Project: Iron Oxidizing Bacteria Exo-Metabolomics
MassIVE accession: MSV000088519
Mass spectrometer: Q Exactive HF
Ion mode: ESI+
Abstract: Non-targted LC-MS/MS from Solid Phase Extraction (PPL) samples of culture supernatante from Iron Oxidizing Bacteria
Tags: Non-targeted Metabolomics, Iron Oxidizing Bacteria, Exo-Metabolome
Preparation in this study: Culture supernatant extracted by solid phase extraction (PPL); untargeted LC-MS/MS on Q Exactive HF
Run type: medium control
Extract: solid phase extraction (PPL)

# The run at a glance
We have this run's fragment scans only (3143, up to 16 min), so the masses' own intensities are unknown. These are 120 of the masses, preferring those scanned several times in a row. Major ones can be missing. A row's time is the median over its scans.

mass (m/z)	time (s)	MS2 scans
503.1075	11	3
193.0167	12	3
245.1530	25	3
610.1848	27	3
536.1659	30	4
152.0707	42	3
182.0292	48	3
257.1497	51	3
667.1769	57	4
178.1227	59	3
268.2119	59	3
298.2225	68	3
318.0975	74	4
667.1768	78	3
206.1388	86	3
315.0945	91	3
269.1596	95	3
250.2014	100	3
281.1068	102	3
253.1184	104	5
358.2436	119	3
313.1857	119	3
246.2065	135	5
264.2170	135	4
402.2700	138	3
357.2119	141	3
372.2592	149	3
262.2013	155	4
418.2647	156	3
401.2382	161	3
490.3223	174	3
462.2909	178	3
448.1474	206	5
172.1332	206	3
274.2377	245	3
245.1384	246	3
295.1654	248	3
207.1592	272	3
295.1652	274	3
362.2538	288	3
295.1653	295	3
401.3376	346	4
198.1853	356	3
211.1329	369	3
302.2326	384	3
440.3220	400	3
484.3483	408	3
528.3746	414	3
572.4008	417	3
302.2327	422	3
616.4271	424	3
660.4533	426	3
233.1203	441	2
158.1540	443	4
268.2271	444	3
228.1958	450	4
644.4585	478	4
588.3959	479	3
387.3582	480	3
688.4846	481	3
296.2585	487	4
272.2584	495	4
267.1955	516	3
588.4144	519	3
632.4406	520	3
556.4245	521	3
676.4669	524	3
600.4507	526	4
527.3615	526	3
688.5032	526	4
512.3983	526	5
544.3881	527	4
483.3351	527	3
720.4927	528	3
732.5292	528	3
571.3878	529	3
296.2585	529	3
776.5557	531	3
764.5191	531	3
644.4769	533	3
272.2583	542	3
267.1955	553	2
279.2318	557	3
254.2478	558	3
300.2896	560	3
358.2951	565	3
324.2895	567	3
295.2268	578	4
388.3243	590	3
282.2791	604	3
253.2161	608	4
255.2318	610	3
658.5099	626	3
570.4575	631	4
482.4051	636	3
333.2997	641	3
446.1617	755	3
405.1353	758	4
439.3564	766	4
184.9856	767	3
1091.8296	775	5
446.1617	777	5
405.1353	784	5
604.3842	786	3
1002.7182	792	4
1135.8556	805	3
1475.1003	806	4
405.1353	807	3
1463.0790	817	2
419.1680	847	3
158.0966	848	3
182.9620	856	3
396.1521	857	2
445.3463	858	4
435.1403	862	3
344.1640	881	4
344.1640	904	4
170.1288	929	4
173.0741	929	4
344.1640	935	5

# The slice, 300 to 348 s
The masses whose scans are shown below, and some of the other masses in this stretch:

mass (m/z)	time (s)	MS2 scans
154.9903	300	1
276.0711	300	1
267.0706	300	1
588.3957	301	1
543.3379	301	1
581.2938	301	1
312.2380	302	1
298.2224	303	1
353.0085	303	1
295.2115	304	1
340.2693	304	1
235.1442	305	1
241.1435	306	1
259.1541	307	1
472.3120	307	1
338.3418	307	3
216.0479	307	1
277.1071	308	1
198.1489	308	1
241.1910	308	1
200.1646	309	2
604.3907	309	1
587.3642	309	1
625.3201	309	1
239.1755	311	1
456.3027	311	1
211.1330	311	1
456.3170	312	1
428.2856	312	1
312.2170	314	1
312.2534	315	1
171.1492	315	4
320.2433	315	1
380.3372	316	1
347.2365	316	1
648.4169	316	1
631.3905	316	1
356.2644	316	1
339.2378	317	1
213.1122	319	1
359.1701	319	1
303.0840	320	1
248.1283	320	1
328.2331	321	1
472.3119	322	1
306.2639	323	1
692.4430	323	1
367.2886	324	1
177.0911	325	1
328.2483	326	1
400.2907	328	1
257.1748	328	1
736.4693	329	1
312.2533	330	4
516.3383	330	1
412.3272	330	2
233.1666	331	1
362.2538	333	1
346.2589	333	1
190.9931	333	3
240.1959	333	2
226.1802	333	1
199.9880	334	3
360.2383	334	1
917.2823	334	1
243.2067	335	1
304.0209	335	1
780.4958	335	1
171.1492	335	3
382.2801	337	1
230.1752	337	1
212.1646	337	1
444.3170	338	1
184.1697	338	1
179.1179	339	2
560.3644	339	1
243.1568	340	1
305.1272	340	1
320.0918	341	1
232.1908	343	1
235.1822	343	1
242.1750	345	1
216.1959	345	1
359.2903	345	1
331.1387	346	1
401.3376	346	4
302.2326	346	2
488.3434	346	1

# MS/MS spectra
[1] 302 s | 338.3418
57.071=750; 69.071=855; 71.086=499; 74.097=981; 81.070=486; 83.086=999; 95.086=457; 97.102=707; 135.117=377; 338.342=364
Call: FA 22:1 amide, C22H43NO, [M+H]+ (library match). Double-bond position and branching are not determined.
Annotated peaks:
57.071 = C4H9+
69.071 = C5H9+
71.086 = C5H11+
81.070 = C6H9+
83.086 = C6H11+
95.086 = C7H11+
97.102 = C7H13+
135.117 = C10H15+
338.342 = C22H44NO+ precursor

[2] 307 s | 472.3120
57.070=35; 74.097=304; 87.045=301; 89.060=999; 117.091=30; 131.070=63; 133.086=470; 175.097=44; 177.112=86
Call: The ion is C21H46NO10+. Confidence 0.92.
Annotated peaks:
87.045 = C4H7O2+
89.060 = C4H9O2+
131.070 = C6H11O3+
133.086 = C6H13O3+
175.097 = C8H15O4+

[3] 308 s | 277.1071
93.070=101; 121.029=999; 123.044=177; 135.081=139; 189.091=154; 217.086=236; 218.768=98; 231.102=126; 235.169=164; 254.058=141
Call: Likely formula C15H16O5 ([M+H]+, ion C15H17O5+). Confidence 0.86.
Annotated peaks:
93.070 = C7H9+
121.029 = C7H5O2+
123.044 = C7H7O2+
135.081 = C9H11O+
189.091 = C12H13O2+ (loss of C3H4O3)
217.086 = C13H13O3+ (loss of C2H4O2)
231.102 = C14H15O3+ (loss of CH2O2)

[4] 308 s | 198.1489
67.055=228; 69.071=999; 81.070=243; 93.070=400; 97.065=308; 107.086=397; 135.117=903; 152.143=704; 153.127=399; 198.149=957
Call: The ion is C11H20NO2+. Confidence 1.00.
Annotated peaks:
67.055 = C5H7+
69.071 = C5H9+
81.070 = C6H9+
93.070 = C7H9+
97.065 = C6H9O+
107.086 = C8H11+ (loss of C3H9NO2)
135.117 = C10H15+ (loss of CH5NO2)
152.143 = C10H18N+ (loss of CH2O2)
153.127 = C10H17O+ (loss of CH3NO)
198.149 = C11H20NO2+ precursor
Structure candidates, most likely first:
9% azacyclododecane-2,12-dione, O=C1CCCCCCCCCC(=O)N1 as [M+H]+
3% 11-amino-11-oxoundecanoic acid, NC(=O)CCCCCCCCCC(=O)O as [M+H-H2O]+ (in silico)
88% none of these

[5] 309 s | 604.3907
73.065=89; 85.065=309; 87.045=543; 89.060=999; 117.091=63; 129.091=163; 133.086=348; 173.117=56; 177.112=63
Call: [M+NH4]+ of C27H54O13; best candidate, uncertain: C=CCOCCOCCOCCOCCOCCOCCOCCOCCOCCOCCOCCOCCO. Confidence 0.56.
Annotated peaks:
73.065 = C4H9O+
85.065 = C5H9O+
87.045 = C4H7O2+
89.060 = C4H9O2+
117.091 = C6H13O2+
129.091 = C7H13O2+
133.086 = C6H13O3+
173.117 = C9H17O3+
177.112 = C8H17O4+
Structure candidates for C27H54O13 [M+NH4]+, most likely first:
56% C=CCOCCOCCOCCOCCOCCOCCOCCOCCOCCOCCOCCOCCO
44% none of these

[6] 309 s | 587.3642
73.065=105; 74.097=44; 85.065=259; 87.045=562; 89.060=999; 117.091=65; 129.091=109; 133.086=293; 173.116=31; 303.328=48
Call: Comes out with scan 5, and together they fit one molecule, C27H54O13, as [M+NH4]+ there and [M+H]+ here. The ion is then C27H55O13+.
Annotated peaks:
73.065 = C4H9O+
85.065 = C5H9O+
87.045 = C4H7O2+
89.060 = C4H9O2+
117.091 = C6H13O2+
129.091 = C7H13O2+
133.086 = C6H13O3+

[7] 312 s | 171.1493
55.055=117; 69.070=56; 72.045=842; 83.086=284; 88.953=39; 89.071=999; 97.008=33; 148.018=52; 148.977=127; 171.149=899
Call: Likely formula C9H18N2O ([M+H]+, ion C9H19N2O+). Confidence 0.93.
Annotated peaks:
55.055 = C4H7+
69.070 = C5H9+
72.045 = C3H6NO+ (loss of C6H13N)
83.086 = C6H11+ (loss of C3H8N2O)
89.071 = C3H9N2O+ (loss of C6H10)
171.149 = C9H19N2O+ precursor
Structure candidates for C9H18N2O [M+H]+, most likely first:
50% 3-Cyclohexyl-1,1-dimethylurea, CN(C)C(=O)NC1CCCCC1
50% none of these

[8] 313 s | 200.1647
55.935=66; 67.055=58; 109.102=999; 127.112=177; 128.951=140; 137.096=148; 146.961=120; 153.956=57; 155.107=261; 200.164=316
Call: The ion is C11H22NO2+. Confidence 0.99.
Annotated peaks:
67.055 = C5H7+
109.102 = C8H13+ (loss of C3H9NO2)
127.112 = C8H15O+ (loss of C3H7NO)
137.096 = C9H13O+
155.107 = C9H15O2+ (loss of C2H7N)
200.164 = C11H22NO2+ precursor

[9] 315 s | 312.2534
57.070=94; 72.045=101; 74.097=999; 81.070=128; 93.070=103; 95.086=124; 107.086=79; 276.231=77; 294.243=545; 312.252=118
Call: The ion is C18H34NO3+. Confidence 1.00.
Annotated peaks:
57.070 = C4H9+
72.045 = C3H6NO+
74.097 = C4H12N+
81.070 = C6H9+
93.070 = C7H9+
95.086 = C7H11+
107.086 = C8H11+
312.252 = C18H34NO3+ precursor

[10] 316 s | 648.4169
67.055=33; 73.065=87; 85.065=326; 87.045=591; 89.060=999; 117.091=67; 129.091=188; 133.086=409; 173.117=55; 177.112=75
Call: Likely formula C29H58O14 ([M+NH4]+, ion C29H62NO14+). Confidence 0.98.
Annotated peaks:
73.065 = C4H9O+
85.065 = C5H9O+
87.045 = C4H7O2+
89.060 = C4H9O2+
117.091 = C6H13O2+
129.091 = C7H13O2+
133.086 = C6H13O3+
173.117 = C9H17O3+
177.112 = C8H17O4+
Structure candidates for C29H58O14 [M+NH4]+, most likely first:
50% C=CCOCCOCCOCCOCCOCCOCCOCCOCCOCCOCCOCCOCCOCCO
3% C=C(C)OCCOCCOCCOCCOCCOCCOCCOCCOCCOCCOCCOCCOCCO (in silico)
47% none of these

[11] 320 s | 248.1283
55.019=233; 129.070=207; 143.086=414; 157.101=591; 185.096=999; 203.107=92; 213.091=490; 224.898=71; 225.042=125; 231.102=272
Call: The ion is C14H18NO3+. Confidence 1.00.
Annotated peaks:
55.019 = C3H3O+
129.070 = C10H9+
143.086 = C11H11+
157.101 = C12H13+ (loss of C2H5NO3)
185.096 = C13H13O+ (loss of CH5NO2)
203.107 = C13H15O2+ (loss of CH3NO)
213.091 = C14H13O2+ (loss of H2O + NH3)
231.102 = C14H15O3+ (loss of NH3)

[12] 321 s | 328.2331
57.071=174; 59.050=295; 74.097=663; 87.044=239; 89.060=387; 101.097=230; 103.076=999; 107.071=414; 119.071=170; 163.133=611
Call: Ion formula probably C14H34NO7+. This spectrum alone may not be enough to confirm it. Confidence 0.69.
Annotated peaks:
57.071 = C4H9+
59.050 = C3H7O+
87.044 = C4H7O2+
89.060 = C4H9O2+
101.097 = C6H13O+
103.076 = C5H11O2+
107.071 = C4H11O3+
119.071 = C5H11O3+
163.133 = C8H19O3+

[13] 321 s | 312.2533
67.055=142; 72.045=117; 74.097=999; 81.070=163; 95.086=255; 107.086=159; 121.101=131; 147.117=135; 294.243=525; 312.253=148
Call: The ion is C18H34NO3+. Confidence 0.99.
Annotated peaks:
67.055 = C5H7+
72.045 = C3H6NO+
74.097 = C4H12N+
81.070 = C6H9+
95.086 = C7H11+
107.086 = C8H11+
121.101 = C9H13+
147.117 = C11H15+
312.253 = C18H34NO3+ precursor

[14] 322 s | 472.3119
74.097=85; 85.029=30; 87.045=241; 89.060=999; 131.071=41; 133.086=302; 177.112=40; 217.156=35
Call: Likely formula C21H42O10 ([M+NH4]+, ion C21H46NO10+). Confidence 0.89. Likely class: Organooxygen compounds.
Annotated peaks:
87.045 = C4H7O2+
89.060 = C4H9O2+
131.071 = C6H11O3+
133.086 = C6H13O3+
177.112 = C8H17O4+
Structure candidates for C21H42O10 [M+NH4]+, most likely first:
8% C=C(C)OCCOCCOCCOCCOCCOCCOCCOCCOCCO (in silico)
4% CC1(C)OCCOCCOCCOCCOCCOCCOCCOCCOCCO1 (in silico)
88% none of these

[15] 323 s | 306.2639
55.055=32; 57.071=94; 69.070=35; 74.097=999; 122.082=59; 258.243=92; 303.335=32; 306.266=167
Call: The ion is C16H36NO4+. Confidence 0.91.
Annotated peaks:
57.071 = C4H9+
74.097 = C4H12N+
122.082 = C4H12NO3+
258.243 = C15H32NO2+ (loss of CH4O2)
306.266 = C16H36NO4+ precursor

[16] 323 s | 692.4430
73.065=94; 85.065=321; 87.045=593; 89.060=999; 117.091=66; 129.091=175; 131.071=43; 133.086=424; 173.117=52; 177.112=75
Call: Likely formula C31H62O15 ([M+NH4]+, ion C31H66NO15+). Confidence 0.97.
Annotated peaks:
73.065 = C4H9O+
85.065 = C5H9O+
87.045 = C4H7O2+
89.060 = C4H9O2+
117.091 = C6H13O2+
129.091 = C7H13O2+
131.071 = C6H11O3+
133.086 = C6H13O3+
173.117 = C9H17O3+
177.112 = C8H17O4+
Structure candidates for C31H62O15 [M+NH4]+, most likely first:
26% C=CCOCCOCCOCCOCCOCCOCCOCCOCCOCCOCCOCCOCCOCCOCCO
20% CC(C)(C)OC(=O)CCOCCOCCOCCOCCOCCOCCOCCOCCOCCOCCOCCOCCO
5% COC(=O)CCOCCOCCOCCOCCOCCOCCOCCOCCOCCOCCOCCOCCOC(C)C
49% none of these

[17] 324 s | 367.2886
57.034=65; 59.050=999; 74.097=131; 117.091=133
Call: Small ions: 117.091 C6H13O2+, 74.097 C4H12N+, 59.050 C3H7O+, 57.034 C3H5O+.

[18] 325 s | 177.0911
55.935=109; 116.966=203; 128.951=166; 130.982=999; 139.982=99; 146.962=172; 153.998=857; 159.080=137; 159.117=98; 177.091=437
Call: Ion formula probably C11H13O2+. Much of the strong signal is not assigned to this ion.

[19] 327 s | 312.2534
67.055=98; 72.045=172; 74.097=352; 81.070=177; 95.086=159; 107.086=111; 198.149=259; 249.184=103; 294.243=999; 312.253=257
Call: The ion is C18H34NO3+. Confidence 1.00.
Annotated peaks:
67.055 = C5H7+
72.045 = C3H6NO+
74.097 = C4H12N+
81.070 = C6H9+
95.086 = C7H11+
107.086 = C8H11+
198.149 = C11H20NO2+
312.253 = C18H34NO3+ precursor
Structure candidates for C18H30O3 [M+NH4]+, most likely first:
12% 8-(5-hexylfuran-2-yl)octanoic acid, CCCCCCc1ccc(CCCCCCCC(=O)O)o1
88% none of these

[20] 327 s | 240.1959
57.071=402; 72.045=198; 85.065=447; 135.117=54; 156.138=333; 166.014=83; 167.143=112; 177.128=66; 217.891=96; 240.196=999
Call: The ion is C14H26NO2+. Confidence 0.94.
Annotated peaks:
57.071 = C4H9+
72.045 = C3H6NO+
85.065 = C5H9O+
135.117 = C10H15+
156.138 = C9H18NO+ (loss of C5H8O)
167.143 = C11H19O+ (loss of C3H7NO)
177.128 = C12H17O+
240.196 = C14H26NO2+ precursor

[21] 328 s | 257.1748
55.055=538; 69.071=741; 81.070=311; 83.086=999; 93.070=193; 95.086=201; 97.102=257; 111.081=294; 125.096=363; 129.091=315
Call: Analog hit: 12-Hydroxy lauric acid | O=C(O)CCCCCCCCCCCO | [M+H-H2O]+ | delta +58.0055 | +C2H2O2. Ion formula C14H25O4+. The formula is firmer than the structure.
Annotated peaks:
55.055 = C4H7+
69.071 = C5H9+
81.070 = C6H9+
83.086 = C6H11+
93.070 = C7H9+
95.086 = C7H11+
97.102 = C7H13+
111.081 = C7H11O+
125.096 = C8H13O+
129.091 = C7H13O2+

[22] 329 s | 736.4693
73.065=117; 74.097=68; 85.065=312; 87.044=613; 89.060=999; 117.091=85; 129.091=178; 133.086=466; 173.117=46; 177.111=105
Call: Ion formula probably C33H70NO16+. Confidence 0.68.
Annotated peaks:
73.065 = C4H9O+
85.065 = C5H9O+
87.044 = C4H7O2+
89.060 = C4H9O2+
117.091 = C6H13O2+
129.091 = C7H13O2+
133.086 = C6H13O3+
Structure candidates for C33H66O16 [M+NH4]+, most likely first:
27% C=CCOCCOCCOCCOCCOCCOCCOCCOCCOCCOCCOCCOCCOCCOCCOCCO
3% C=C(C)OCCOCCOCCOCCOCCOCCOCCOCCOCCOCCOCCOCCOCCOCCOCCO (in silico)
70% none of these

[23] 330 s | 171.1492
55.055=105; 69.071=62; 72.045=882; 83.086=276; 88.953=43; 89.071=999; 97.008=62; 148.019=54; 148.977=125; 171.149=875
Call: Likely formula C9H18N2O ([M+H]+, ion C9H19N2O+). Confidence 0.93.
Annotated peaks:
55.055 = C4H7+
69.071 = C5H9+
72.045 = C3H6NO+ (loss of C6H13N)
83.086 = C6H11+ (loss of C3H8N2O)
89.071 = C3H9N2O+ (loss of C6H10)
171.149 = C9H19N2O+ precursor
Structure candidates for C9H18N2O [M+H]+, most likely first:
50% 3-Cyclohexyl-1,1-dimethylurea, CN(C)C(=O)NC1CCCCC1
50% none of these

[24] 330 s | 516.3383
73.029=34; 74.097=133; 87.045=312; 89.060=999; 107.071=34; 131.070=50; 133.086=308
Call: Ion formula probably C23H50NO11+. Confidence 0.67.
Annotated peaks:
87.045 = C4H7O2+
89.060 = C4H9O2+
131.070 = C6H11O3+
133.086 = C6H13O3+
Structure candidates for C23H46O11 [M+NH4]+, most likely first:
14% C=CCOCCOCCOCCOCCOCCOCCOCCOCCOCCOCCO
7% C=C(C)OCCOCCOCCOCCOCCOCCOCCOCCOCCOCCO (in silico)
79% none of these

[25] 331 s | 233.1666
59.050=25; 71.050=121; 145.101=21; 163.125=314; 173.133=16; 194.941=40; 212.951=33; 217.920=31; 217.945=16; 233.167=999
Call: Small ions: 173.133 C13H17+, 145.101 C11H13+, 71.050 C4H7O+, 59.050 C3H7O+.

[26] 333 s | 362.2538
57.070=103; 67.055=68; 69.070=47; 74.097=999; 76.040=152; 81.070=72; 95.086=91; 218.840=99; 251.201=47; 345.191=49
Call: Ion formula probably C18H36NO6+. Confidence 0.81.
Annotated peaks:
57.070 = C4H9+
67.055 = C5H7+
69.070 = C5H9+
74.097 = C4H12N+
76.040 = C2H6NO2+
81.070 = C6H9+
95.086 = C7H11+
251.201 = C16H27O2+

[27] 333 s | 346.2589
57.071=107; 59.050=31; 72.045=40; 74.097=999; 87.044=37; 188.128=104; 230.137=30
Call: Ion formula probably C18H36NO5+. Confidence 0.83.
Annotated peaks:
57.071 = C4H9+
74.097 = C4H12N+
188.128 = C9H18NO3+
Structure candidates for C18H35NO5 [M+H]+, most likely first:
26% hexanoyl 2-[1-(diethylamino)-1-hydroxyethyl]hexaneperoxoate, CCCCCC(=O)OOC(=O)C(CCCC)C(C)(O)N(CC)CC
74% none of these

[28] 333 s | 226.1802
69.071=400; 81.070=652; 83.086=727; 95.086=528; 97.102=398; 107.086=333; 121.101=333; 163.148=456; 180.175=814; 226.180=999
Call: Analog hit: FA 13:1;O2 | [M+H-H2O]+ | delta -0.9840 | +HN -O. That gives C13H24NO2+. Reads as O replaced by NH (such as acid to amide). The formula is firmer than the structure.
Annotated peaks:
69.071 = C5H9+
81.070 = C6H9+
83.086 = C6H11+
95.086 = C7H11+
97.102 = C7H13+
107.086 = C8H11+
121.101 = C9H13+
163.148 = C12H19+ (loss of CH5NO2)
180.175 = C12H22N+ (loss of CH2O2)
226.180 = C13H24NO2+ precursor

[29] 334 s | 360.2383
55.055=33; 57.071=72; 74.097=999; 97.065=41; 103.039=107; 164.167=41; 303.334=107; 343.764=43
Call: Ion formula probably C18H34NO6+. Confidence 0.81.
Annotated peaks:
57.071 = C4H9+
74.097 = C4H12N+
97.065 = C6H9O+
103.039 = C4H7O3+

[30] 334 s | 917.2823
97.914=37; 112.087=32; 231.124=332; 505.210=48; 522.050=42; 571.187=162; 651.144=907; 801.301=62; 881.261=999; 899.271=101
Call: Ion formula probably C40H45N12O10S2+.

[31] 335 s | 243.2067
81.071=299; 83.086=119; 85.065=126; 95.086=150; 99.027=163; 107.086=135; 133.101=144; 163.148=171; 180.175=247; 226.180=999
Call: Likely formula C13H26N2O2 ([M+H]+, ion C13H27N2O2+). Confidence 0.83. Likely class: Fatty Acyls.
Annotated peaks:
81.071 = C6H9+
83.086 = C6H11+
85.065 = C5H9O+
95.086 = C7H11+
107.086 = C8H11+
133.101 = C10H13+
163.148 = C12H19+
180.175 = C12H22N+ (loss of CH5NO2)
226.180 = C13H24NO2+ (loss of NH3)
Structure candidates for C13H26N2O2 [M+H]+, most likely first:
39% tridecanediamide, NC(=O)CCCCCCCCCCCC(N)=O
61% none of these

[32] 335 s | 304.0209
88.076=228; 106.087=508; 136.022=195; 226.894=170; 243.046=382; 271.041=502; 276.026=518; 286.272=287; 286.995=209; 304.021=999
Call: Neutral losses: NH3 to 286.995, CO to 276.026. Small ions: 88.076 C4H10NO+.

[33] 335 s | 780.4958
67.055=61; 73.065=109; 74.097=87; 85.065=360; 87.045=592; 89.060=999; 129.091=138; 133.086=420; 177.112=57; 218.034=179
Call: Likely formula C35H70O17 ([M+NH4]+, ion C35H74NO17+). Confidence 0.84.
Annotated peaks:
67.055 = C5H7+
73.065 = C4H9O+
85.065 = C5H9O+
87.045 = C4H7O2+
89.060 = C4H9O2+
129.091 = C7H13O2+
133.086 = C6H13O3+
Structure candidates for C35H70O17 [M+NH4]+, most likely first:
30% C=CCOCCOCCOCCOCCOCCOCCOCCOCCOCCOCCOCCOCCOCCOCCOCCOCCO
70% none of these

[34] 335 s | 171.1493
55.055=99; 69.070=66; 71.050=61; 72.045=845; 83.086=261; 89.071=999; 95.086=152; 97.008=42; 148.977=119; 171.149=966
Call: Likely formula C9H18N2O ([M+H]+, ion C9H19N2O+). Confidence 0.91.
Annotated peaks:
55.055 = C4H7+
69.070 = C5H9+
71.050 = C4H7O+
72.045 = C3H6NO+ (loss of C6H13N)
83.086 = C6H11+ (loss of C3H8N2O)
89.071 = C3H9N2O+ (loss of C6H10)
95.086 = C7H11+ (loss of C2H8N2O)
171.149 = C9H19N2O+ precursor
Structure candidates for C9H18N2O [M+H]+, most likely first:
49% 3-Cyclohexyl-1,1-dimethylurea, CN(C)C(=O)NC1CCCCC1
51% none of these

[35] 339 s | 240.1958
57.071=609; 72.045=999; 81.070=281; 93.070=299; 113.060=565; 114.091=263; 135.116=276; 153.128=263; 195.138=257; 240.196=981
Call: Ion formula probably C14H26NO2+. This ion alone may not settle the call. Confidence 0.65.
Annotated peaks:
57.071 = C4H9+
72.045 = C3H6NO+
81.070 = C6H9+
93.070 = C7H9+
113.060 = C6H9O2+
114.091 = C6H12NO+
153.128 = C10H17O+ (loss of C4H9NO)
240.196 = C14H26NO2+ precursor

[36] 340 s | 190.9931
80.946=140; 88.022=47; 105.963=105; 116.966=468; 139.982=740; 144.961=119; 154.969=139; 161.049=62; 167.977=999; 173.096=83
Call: Reads as inorganic or metal-containing ion. Confidence 0.80.

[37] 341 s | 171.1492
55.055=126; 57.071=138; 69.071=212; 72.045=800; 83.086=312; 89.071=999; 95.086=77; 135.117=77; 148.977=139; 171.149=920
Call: Tentatively 3-Cyclohexyl-1,1-dimethylurea, CN(C)C(=O)NC1CCCCC1 or a related isomer (C9H18N2O, [M+H]+). Confidence 0.55.
Annotated peaks:
55.055 = C4H7+
57.071 = C4H9+
69.071 = C5H9+
72.045 = C3H6NO+ (loss of C6H13N)
83.086 = C6H11+ (loss of C3H8N2O)
89.071 = C3H9N2O+ (loss of C6H10)
95.086 = C7H11+ (loss of C2H8N2O)
171.149 = C9H19N2O+ precursor
Structure candidates for C9H18N2O [M+H]+, most likely first:
29% 3-Cyclohexyl-1,1-dimethylurea, CN(C)C(=O)NC1CCCCC1
71% none of these

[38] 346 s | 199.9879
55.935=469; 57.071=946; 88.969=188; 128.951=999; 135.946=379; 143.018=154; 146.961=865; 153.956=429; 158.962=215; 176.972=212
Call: Reads as inorganic or metal-containing ion. Confidence 0.80.

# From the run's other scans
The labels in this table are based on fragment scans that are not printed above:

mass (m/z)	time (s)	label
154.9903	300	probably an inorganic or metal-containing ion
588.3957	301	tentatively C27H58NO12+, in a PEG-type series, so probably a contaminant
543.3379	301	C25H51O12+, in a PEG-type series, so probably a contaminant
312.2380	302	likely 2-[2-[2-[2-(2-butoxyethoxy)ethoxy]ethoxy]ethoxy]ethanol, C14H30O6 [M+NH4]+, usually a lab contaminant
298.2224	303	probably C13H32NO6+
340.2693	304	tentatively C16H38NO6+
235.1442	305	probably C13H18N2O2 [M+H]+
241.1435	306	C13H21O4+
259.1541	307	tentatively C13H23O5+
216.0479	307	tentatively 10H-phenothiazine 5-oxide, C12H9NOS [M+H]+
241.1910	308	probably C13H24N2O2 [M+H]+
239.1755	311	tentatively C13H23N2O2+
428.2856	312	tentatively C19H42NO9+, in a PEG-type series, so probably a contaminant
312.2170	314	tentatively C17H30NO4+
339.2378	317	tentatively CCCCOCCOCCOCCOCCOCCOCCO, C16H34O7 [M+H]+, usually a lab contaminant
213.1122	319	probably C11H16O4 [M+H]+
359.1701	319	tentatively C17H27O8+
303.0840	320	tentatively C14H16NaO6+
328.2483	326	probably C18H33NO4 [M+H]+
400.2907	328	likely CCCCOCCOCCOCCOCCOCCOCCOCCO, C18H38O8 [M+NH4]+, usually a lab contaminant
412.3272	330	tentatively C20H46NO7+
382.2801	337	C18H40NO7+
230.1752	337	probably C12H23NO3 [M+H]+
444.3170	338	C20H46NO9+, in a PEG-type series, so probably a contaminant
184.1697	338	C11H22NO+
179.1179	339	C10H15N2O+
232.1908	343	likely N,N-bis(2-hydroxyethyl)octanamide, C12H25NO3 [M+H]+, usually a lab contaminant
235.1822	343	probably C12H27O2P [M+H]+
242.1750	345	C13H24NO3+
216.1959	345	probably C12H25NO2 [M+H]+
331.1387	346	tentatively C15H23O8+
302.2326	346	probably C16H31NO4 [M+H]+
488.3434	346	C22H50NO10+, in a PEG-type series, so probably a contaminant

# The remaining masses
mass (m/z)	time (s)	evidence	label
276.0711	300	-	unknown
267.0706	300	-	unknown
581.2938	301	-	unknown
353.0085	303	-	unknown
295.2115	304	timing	probably [M+H]+ of the molecule that gives 312.2380 (C14H30O6), usually a lab contaminant
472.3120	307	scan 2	C21H46NO10+, in a PEG-type series, so probably a contaminant
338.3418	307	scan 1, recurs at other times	putatively FA 22:1 amide, C22H43NO [M+H]+, usually a lab contaminant (perhaps background, or a peak's tail)
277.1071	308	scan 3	probably C15H16O5 [M+H]+
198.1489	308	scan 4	C11H20NO2+
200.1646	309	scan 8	C11H22NO2+
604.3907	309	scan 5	tentatively C=CCOCCOCCOCCOCCOCCOCCOCCOCCOCCOCCOCCOCCO, C27H54O13 [M+NH4]+, usually a lab contaminant
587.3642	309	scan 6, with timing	probably [M+H]+ of the molecule that gives 604.3907 (tentatively C=CCOCCOCCOCCOCCOCCOCCOCCOCCOCCOCCOCCOCCO), usually a lab contaminant
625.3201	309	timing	probably [M+K]+ of the molecule that gives 604.3907 (tentatively C=CCOCCOCCOCCOCCOCCOCCOCCOCCOCCOCCOCCOCCO), usually a lab contaminant
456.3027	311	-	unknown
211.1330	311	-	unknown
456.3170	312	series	likely a PEG-type polymer or detergent, one of a series 44.026 Da apart in neutral mass
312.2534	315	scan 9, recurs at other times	C18H34NO3+ (perhaps background, or a peak's tail)
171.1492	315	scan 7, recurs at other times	probably C9H18N2O [M+H]+ (perhaps background, or a peak's tail)
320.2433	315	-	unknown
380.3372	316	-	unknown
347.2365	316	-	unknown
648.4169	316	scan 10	probably C29H58O14 [M+NH4]+, in a PEG-type series, so probably a contaminant
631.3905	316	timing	probably [M+H]+ of the molecule that gives 648.4169 (C29H58O14), in a PEG-type series, so probably a contaminant
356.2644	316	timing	probably [M+NH4]+ of the molecule that gives 339.2378 (tentatively CCCCOCCOCCOCCOCCOCCOCCO), usually a lab contaminant
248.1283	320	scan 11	C14H18NO3+
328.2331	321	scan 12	tentatively C14H34NO7+
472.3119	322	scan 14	probably C21H42O10 [M+NH4]+, in a PEG-type series, so probably a contaminant
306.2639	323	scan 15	C16H36NO4+
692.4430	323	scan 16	probably C31H62O15 [M+NH4]+, in a PEG-type series, so probably a contaminant
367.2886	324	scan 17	unknown
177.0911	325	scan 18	tentatively C11H13O2+ (the spectrum may be mixed)
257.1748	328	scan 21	C14H25O4+
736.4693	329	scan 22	tentatively C33H70NO16+, in a PEG-type series, so probably a contaminant
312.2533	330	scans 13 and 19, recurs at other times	C18H34NO3+ (perhaps background, or a peak's tail)
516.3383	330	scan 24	tentatively C23H50NO11+, in a PEG-type series, so probably a contaminant
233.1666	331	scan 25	unknown
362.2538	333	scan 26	tentatively C18H36NO6+
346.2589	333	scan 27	tentatively C18H36NO5+
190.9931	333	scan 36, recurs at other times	probably an inorganic or metal-containing ion (perhaps background, or a peak's tail)
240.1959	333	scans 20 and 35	C14H26NO2+
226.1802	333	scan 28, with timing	probably [M+H-NH3]+ of the molecule that gives 243.2067 (C13H26N2O2)
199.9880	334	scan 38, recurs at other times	probably an inorganic or metal-containing ion (perhaps background, or a peak's tail)
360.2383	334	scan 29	tentatively C18H34NO6+
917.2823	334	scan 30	tentatively C40H45N12O10S2+
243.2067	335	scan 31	probably C13H26N2O2 [M+H]+
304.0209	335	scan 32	unknown
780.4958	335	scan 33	probably C35H70O17 [M+NH4]+, in a PEG-type series, so probably a contaminant
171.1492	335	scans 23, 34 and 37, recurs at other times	tentatively 3-Cyclohexyl-1,1-dimethylurea or an isomer, C9H18N2O [M+H]+ (perhaps background, or a peak's tail)
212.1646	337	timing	probably [M+H-H2O]+ of the molecule that gives 230.1752 (C12H23NO3)
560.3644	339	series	likely a PEG-type polymer or detergent, one of a series 44.026 Da apart in neutral mass
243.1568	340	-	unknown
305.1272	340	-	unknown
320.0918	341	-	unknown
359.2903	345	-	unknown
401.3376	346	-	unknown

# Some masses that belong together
- At 302 s, 2 masses probably come from one molecule, likely 2-[2-[2-[2-(2-butoxyethoxy)ethoxy]ethoxy]ethoxy]ethanol (C14H30O6), usually a lab contaminant: 312.2380 [M+NH4]+ and 295.2115 [M+H]+.
- At 309 s, 3 masses probably come from one molecule, tentatively C=CCOCCOCCOCCOCCOCCOCCOCCOCCOCCOCCOCCOCCO (C27H54O13), usually a lab contaminant: 604.3907 [M+NH4]+, 587.3642 [M+H]+ and 625.3201 [M+K]+.
- At 316 s, 2 masses probably come from one molecule, C29H58O14, in a PEG-type series, so probably a contaminant: 648.4169 [M+NH4]+ and 631.3905 [M+H]+.
- At 317 s, 2 masses probably come from one molecule, tentatively CCCCOCCOCCOCCOCCOCCOCCO (C16H34O7), usually a lab contaminant: 339.2378 [M+H]+ and 356.2644 [M+NH4]+.
- At 335 s, 2 masses probably come from one molecule, C13H26N2O2: 243.2067 [M+H]+ and 226.1802 [M+H-NH3]+.
- At 337 s, 2 masses probably come from one molecule, C12H23NO3: 230.1752 [M+H]+ and 212.1646 [M+H-H2O]+.